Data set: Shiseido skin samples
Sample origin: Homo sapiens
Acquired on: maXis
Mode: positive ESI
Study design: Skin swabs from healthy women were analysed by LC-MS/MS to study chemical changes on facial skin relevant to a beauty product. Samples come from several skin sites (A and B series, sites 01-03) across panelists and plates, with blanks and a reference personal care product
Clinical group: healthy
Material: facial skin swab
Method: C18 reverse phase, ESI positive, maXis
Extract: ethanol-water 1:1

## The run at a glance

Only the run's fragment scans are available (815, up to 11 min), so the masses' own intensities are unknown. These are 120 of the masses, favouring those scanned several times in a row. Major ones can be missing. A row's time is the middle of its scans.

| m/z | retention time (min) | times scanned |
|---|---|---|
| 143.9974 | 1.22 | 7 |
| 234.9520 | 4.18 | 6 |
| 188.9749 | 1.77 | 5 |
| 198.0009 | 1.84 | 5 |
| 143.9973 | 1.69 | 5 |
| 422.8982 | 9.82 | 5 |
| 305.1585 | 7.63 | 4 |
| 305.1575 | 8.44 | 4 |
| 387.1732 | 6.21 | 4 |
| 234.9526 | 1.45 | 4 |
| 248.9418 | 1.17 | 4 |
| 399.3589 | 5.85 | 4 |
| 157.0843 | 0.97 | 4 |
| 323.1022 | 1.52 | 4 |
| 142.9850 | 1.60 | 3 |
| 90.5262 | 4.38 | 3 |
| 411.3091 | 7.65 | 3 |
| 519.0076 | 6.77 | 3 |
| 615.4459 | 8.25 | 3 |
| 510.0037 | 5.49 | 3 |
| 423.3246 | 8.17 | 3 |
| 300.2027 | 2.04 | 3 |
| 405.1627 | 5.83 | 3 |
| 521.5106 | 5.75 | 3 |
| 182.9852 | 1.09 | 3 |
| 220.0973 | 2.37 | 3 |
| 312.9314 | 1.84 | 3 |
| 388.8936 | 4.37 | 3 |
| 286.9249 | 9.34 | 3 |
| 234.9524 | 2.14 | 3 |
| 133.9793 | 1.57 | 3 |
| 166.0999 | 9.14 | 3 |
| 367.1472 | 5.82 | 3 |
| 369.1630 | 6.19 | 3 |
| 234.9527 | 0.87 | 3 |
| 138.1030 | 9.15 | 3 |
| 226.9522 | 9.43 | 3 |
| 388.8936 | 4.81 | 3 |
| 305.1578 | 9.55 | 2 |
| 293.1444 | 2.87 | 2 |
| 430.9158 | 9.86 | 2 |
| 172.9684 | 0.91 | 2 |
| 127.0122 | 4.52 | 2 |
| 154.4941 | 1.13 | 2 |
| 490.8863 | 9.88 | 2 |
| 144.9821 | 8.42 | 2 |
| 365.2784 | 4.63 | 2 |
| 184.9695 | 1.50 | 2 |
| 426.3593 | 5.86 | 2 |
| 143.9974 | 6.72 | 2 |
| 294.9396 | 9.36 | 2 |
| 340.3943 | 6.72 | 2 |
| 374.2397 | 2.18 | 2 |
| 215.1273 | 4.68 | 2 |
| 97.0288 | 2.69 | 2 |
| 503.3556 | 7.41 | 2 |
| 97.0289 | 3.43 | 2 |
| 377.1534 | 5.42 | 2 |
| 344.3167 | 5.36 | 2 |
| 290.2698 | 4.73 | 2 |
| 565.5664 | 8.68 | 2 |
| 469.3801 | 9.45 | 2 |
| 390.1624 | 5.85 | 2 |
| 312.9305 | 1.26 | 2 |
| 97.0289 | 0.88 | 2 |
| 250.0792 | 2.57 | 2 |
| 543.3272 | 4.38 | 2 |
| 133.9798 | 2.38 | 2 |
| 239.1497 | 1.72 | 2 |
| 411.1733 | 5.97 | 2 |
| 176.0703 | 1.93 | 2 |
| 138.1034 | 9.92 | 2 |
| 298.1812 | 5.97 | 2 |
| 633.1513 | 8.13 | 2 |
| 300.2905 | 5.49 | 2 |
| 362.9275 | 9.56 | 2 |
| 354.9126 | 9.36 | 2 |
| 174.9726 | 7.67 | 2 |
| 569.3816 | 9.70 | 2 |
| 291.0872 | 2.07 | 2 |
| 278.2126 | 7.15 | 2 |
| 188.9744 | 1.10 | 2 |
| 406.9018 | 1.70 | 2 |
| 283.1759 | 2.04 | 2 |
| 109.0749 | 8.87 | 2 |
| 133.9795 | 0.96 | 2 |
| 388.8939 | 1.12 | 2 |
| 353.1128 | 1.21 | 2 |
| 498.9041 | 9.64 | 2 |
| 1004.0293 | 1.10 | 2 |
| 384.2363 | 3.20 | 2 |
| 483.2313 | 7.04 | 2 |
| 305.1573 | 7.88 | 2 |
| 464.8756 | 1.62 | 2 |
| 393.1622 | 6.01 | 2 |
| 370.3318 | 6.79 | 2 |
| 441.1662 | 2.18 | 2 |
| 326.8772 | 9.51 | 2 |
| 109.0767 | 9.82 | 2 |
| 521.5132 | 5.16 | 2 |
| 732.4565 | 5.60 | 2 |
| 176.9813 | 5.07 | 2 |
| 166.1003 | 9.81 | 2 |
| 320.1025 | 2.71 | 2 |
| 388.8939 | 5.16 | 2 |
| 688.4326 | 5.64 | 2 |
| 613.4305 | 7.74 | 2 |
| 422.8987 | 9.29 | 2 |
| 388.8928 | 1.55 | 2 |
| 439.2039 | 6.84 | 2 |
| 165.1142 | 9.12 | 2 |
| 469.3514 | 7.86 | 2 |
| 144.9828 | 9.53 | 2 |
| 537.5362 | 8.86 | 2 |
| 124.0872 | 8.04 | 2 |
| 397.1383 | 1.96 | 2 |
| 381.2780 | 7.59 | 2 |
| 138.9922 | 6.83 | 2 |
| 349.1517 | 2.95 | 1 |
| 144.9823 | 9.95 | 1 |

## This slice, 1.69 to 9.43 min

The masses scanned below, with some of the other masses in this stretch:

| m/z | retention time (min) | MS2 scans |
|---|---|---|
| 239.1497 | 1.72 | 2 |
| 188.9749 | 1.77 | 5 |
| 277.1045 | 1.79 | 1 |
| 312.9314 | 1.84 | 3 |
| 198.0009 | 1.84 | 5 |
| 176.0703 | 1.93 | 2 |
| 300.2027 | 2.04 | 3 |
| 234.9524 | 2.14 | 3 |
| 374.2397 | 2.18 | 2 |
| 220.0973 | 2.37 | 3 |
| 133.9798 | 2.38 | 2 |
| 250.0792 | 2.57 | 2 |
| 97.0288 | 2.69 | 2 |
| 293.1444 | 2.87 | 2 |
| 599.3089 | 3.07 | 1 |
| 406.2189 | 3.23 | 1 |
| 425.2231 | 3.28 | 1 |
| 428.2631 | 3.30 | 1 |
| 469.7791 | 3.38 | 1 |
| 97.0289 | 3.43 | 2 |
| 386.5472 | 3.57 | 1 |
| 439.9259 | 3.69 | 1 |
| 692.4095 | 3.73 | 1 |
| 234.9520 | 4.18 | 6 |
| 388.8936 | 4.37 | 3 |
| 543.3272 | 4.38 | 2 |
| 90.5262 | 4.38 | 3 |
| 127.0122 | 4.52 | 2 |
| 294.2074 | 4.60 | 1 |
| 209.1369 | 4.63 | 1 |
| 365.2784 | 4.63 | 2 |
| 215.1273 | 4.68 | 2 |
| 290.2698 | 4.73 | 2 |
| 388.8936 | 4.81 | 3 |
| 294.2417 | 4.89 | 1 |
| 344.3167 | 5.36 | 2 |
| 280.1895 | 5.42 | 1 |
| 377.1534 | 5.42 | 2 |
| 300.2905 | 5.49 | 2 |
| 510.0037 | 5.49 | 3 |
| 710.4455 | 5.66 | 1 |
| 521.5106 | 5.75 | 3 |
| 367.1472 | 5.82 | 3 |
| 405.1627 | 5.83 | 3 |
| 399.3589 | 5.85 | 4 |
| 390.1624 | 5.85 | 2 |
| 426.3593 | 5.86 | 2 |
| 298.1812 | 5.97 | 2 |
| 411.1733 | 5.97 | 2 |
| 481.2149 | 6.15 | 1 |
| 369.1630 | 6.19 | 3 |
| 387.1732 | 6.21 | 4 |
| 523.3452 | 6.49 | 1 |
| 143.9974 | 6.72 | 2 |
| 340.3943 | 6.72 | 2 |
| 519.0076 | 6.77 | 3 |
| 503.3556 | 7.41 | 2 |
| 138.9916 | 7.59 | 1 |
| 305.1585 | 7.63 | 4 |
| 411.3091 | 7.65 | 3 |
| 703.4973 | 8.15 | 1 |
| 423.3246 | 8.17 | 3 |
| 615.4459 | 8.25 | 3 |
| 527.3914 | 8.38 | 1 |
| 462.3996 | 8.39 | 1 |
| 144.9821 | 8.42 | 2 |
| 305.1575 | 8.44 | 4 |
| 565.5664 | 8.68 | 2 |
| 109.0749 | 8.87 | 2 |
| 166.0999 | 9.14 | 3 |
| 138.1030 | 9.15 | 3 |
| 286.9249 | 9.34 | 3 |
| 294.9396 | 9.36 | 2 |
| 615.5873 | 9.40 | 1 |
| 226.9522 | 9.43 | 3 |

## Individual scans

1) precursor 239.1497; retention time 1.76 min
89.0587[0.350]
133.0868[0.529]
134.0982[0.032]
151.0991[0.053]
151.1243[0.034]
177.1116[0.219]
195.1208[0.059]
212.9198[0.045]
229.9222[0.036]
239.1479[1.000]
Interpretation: [M+H]+ of C10H22O6, probably pentaethylene glycol, OCCOCCOCCOCCOCCO. Confidence 0.87. Likely class: Organooxygen compounds.
Candidates for C10H22O6 [M+H]+, with the chance of each: pentaethylene glycol, OCCOCCOCCOCCOCCO 87%; none of these 13%
Fragment ions: 239.1479 = precursor; 195.1208 = C8H19O5+ (C2H4O lost); 177.1116 = C8H17O4+ from *CCOCCOCCOCCO; 133.0868 = C6H13O3+ from *CCOCCOCCO; 89.0587 = C4H9O2+ from *CCOCCO

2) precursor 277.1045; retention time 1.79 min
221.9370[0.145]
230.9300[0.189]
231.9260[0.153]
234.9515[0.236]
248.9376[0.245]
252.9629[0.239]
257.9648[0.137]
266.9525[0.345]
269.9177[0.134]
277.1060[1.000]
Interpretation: Elutes with scan 1, and the two masses fit one molecule, C10H22O6, as [M+H]+ there and [M+K]+ here. That would make the ion C10H22KO6+.

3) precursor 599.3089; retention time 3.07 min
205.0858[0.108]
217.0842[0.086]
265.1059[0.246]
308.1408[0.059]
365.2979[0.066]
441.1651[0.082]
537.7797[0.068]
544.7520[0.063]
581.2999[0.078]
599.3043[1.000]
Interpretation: Neutral losses: H2O to 581.2999. Ranked ion formulas (unconfirmed): C31H43N4O8+, score 0.08.

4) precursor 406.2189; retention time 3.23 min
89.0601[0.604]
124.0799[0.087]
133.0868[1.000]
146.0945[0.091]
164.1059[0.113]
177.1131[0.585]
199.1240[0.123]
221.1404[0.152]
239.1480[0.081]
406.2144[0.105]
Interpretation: No confident match or formula.

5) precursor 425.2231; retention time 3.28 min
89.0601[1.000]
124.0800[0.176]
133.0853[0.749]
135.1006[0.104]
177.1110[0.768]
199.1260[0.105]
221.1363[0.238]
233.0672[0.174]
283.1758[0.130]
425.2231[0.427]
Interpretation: Unknown.

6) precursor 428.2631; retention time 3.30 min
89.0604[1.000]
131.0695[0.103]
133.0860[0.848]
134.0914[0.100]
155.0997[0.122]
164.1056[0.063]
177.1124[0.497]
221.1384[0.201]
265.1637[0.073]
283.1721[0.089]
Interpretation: No confident match or formula.

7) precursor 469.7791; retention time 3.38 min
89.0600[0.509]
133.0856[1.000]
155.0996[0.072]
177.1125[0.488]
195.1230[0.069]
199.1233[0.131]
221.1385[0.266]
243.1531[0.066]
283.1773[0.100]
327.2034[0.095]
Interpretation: Not annotated.

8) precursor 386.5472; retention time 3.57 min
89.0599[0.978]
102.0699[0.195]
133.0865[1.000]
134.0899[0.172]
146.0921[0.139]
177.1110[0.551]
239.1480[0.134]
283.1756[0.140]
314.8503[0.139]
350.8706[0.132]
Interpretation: Unknown.

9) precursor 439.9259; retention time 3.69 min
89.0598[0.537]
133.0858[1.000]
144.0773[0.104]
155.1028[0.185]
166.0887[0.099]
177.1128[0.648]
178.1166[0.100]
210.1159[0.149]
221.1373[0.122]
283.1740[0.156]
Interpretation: No confident match or formula.

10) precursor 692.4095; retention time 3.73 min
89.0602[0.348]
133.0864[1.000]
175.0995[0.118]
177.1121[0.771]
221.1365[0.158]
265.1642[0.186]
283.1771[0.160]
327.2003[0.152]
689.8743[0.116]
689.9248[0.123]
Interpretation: Ranked ion formulas (unconfirmed): C32H64NNaO11P+, score 0.26; C30H62NO16+, score 0.19.

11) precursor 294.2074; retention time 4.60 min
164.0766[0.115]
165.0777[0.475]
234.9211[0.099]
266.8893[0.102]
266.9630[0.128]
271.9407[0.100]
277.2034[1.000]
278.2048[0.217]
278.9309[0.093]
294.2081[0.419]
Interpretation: Ion formula probably C17H28NO3+. Confidence 0.81.
Candidates for C17H27NO3 [M+H]+, with the chance of each: 2-[(E)-N-hydroxy-C-nonylcarbonimidoyl]-5-methoxyphenol, CCCCCCCCCC(=NO)c1ccc(OC)cc1O 15%; none of these 85%

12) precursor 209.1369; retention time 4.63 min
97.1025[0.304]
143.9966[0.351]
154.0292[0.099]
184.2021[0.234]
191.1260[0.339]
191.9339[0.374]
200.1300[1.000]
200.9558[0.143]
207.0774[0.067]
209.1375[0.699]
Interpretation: Neutral losses: H2O to 191.1260.

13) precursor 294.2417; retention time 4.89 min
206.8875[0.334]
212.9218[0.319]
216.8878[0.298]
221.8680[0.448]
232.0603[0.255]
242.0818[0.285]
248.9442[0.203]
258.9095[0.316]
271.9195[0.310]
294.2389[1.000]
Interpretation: Ion formula probably C16H33NNaO2+. Another ion of the same compound would help confirm this. Some main peaks are unassigned, so the spectrum may be mixed.

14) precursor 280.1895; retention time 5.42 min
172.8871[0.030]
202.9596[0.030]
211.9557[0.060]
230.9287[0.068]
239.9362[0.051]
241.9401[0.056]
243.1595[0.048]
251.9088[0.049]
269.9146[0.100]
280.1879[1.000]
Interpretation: Ion formula probably C14H27NNaO3+. Another ion of the same compound would help confirm this.

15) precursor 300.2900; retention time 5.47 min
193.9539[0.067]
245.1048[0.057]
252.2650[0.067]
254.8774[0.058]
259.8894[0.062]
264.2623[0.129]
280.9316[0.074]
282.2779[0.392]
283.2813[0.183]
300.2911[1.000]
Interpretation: Ion C18H38NO2+, likely [M+H]+ of C18H37NO2; structure open.

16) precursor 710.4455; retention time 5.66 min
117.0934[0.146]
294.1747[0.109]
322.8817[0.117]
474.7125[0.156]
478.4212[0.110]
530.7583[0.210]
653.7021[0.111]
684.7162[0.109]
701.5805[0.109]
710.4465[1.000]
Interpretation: Ion formula probably C31H68NO16+. This scan alone may not settle the call.

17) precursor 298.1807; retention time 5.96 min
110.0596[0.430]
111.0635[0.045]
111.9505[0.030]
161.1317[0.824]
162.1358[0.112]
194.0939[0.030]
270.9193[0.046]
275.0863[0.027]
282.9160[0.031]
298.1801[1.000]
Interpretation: [M+H]+ of C19H23NO2; best candidate, uncertain: ibuprofen piconol, CC(C)Cc1ccc(C(C)C(=O)OCc2ccccn2)cc1. Confidence 0.61. Likely class: Prenol lipids. This scan alone may not settle the call.
Candidates for C19H23NO2 [M+H]+, with the chance of each: ibuprofen piconol, CC(C)Cc1ccc(C(C)C(=O)OCc2ccccn2)cc1 61%; none of these 39%
Fragment ions: 298.1801 = precursor; 161.1317 = C12H17+; 110.0596 = C6H8NO+

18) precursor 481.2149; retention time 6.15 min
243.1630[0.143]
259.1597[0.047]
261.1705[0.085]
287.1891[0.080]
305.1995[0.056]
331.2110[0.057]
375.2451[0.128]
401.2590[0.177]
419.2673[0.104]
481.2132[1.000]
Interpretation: Neutral losses: SO3 to 401.2590. Ranked ion formulas (unconfirmed): C27H33N2O4S+, score 0.13.

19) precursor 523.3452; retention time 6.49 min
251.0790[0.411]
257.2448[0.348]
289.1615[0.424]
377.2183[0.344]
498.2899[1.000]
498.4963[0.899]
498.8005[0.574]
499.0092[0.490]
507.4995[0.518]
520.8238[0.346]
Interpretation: Unassigned.

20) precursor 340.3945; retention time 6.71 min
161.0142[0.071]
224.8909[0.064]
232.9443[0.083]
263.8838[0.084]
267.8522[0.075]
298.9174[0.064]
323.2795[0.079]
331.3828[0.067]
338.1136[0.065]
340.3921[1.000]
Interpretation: Ion formula probably C23H50N+. This scan alone may not settle the call.

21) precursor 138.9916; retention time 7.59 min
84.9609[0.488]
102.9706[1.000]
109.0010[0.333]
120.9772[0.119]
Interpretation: Probably not a sample metabolite as such: calcium adduct ion, CaCH7O5+. This scan alone may not settle the call. Confidence 0.75.

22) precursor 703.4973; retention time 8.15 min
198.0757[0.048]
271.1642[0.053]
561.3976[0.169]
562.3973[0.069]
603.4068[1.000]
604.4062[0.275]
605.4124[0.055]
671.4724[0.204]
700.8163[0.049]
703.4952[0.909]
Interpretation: Ion formula probably C36H72NaO11+. Another ion of the same compound would help confirm this. Confidence 0.71.
Fragment ions: 703.4952 = precursor; 671.4724 = C35H68NaO10+ (CH4O lost); 603.4068 = C30H60NaO10+

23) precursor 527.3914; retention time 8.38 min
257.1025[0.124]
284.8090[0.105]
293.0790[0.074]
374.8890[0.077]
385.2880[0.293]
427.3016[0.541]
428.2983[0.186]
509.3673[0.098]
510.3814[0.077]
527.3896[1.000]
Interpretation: Ion formula probably C28H56NaO7+. Another ion of the same compound would help confirm this.

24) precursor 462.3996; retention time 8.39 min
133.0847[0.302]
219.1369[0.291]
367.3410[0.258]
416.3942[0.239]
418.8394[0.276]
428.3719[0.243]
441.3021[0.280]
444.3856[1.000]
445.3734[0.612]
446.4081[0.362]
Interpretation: Ion formula probably C29H52NO3+. This scan alone may not settle the call. Confidence 0.75.
Fragment ions: 445.3734 = C29H49O3+ (NH3 lost); 444.3856 = C29H50NO2+ (H2O lost); 219.1369 = C14H19O2+

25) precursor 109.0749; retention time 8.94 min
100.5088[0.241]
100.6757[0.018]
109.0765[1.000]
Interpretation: Ion formula probably C6H9N2+. This scan alone may not settle the call.

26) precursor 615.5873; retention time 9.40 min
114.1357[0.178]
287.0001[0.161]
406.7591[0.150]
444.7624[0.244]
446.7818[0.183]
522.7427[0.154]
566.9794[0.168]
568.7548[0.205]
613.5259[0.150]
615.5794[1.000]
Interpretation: Ion formula probably C38H76N2NaO2+. Another ion of the same compound would help confirm this. Some main peaks are unassigned, so the spectrum may be mixed.

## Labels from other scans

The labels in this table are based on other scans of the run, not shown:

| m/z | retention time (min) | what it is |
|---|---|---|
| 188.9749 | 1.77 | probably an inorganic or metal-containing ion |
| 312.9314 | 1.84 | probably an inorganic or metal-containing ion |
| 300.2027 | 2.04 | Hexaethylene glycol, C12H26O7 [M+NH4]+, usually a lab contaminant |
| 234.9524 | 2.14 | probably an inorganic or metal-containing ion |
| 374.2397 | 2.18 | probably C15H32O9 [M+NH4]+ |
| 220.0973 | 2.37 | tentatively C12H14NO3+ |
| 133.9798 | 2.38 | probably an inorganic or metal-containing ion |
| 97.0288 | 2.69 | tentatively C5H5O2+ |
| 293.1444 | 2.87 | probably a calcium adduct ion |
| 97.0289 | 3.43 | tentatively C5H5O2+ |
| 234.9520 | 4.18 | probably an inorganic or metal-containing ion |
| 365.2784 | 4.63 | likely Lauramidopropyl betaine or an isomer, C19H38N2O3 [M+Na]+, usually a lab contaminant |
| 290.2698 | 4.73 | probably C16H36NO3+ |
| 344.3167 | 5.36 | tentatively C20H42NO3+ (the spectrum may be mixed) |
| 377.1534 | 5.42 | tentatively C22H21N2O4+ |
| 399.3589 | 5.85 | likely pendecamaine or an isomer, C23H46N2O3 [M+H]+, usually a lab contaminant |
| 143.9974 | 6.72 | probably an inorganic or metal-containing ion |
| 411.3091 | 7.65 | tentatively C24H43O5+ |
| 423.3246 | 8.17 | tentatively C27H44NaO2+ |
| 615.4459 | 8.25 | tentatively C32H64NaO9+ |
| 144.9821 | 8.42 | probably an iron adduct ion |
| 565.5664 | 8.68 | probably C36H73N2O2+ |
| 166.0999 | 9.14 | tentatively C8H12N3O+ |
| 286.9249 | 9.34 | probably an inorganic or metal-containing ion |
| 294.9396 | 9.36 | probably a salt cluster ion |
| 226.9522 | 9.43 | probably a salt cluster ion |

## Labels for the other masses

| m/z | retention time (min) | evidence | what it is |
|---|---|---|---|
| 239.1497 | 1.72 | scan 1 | likely pentaethylene glycol, C10H22O6 [M+H]+, usually a lab contaminant |
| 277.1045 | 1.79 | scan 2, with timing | probably [M+K]+ of the molecule that gives 239.1497 (likely pentaethylene glycol), usually a lab contaminant |
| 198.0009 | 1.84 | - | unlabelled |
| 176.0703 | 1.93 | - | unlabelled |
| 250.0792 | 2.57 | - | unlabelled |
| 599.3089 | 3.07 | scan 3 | unlabelled |
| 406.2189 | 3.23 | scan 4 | unlabelled |
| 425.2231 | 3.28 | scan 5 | unlabelled |
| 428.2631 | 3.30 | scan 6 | unlabelled |
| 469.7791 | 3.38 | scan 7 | unlabelled |
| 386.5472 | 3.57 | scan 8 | unlabelled |
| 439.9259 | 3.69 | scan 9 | unlabelled |
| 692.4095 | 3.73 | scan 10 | unlabelled |
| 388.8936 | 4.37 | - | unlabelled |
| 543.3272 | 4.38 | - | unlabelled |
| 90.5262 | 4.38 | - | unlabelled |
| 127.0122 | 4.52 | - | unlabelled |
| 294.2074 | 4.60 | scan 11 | tentatively C17H28NO3+ |
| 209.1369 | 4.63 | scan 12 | unlabelled |
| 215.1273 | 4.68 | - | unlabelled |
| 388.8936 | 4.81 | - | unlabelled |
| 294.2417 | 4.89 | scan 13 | tentatively C16H33NNaO2+ (the spectrum may be mixed) |
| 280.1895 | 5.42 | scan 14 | tentatively C14H27NNaO3+ |
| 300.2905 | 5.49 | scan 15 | probably C18H37NO2 [M+H]+ |
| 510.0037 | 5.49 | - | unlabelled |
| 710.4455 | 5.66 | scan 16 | tentatively C31H68NO16+ |
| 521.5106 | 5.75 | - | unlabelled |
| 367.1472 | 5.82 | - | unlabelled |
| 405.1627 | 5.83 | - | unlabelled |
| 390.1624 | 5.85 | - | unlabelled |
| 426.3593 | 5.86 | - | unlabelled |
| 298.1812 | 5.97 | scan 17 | tentatively ibuprofen piconol, C19H23NO2 [M+H]+ |
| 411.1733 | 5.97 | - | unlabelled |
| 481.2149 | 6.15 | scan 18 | unlabelled |
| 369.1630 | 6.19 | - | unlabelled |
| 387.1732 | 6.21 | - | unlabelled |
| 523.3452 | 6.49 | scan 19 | unlabelled |
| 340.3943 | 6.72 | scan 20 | tentatively C23H50N+ |
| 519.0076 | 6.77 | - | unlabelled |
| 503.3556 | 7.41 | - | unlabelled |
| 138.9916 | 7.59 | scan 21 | probably a calcium adduct ion |
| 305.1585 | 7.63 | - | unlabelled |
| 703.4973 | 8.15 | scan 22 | tentatively C36H72NaO11+ |
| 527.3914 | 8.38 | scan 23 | tentatively C28H56NaO7+ |
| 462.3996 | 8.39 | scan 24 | tentatively C29H52NO3+ |
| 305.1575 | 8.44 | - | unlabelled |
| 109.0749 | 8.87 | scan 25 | tentatively C6H9N2+ |
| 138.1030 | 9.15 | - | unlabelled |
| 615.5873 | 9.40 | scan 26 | tentatively C38H76N2NaO2+ (the spectrum may be mixed) |

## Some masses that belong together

- At 1.72 min, 2 masses probably come from one molecule, likely pentaethylene glycol (C10H22O6), usually a lab contaminant: 239.1497 [M+H]+ and 277.1045 [M+K]+.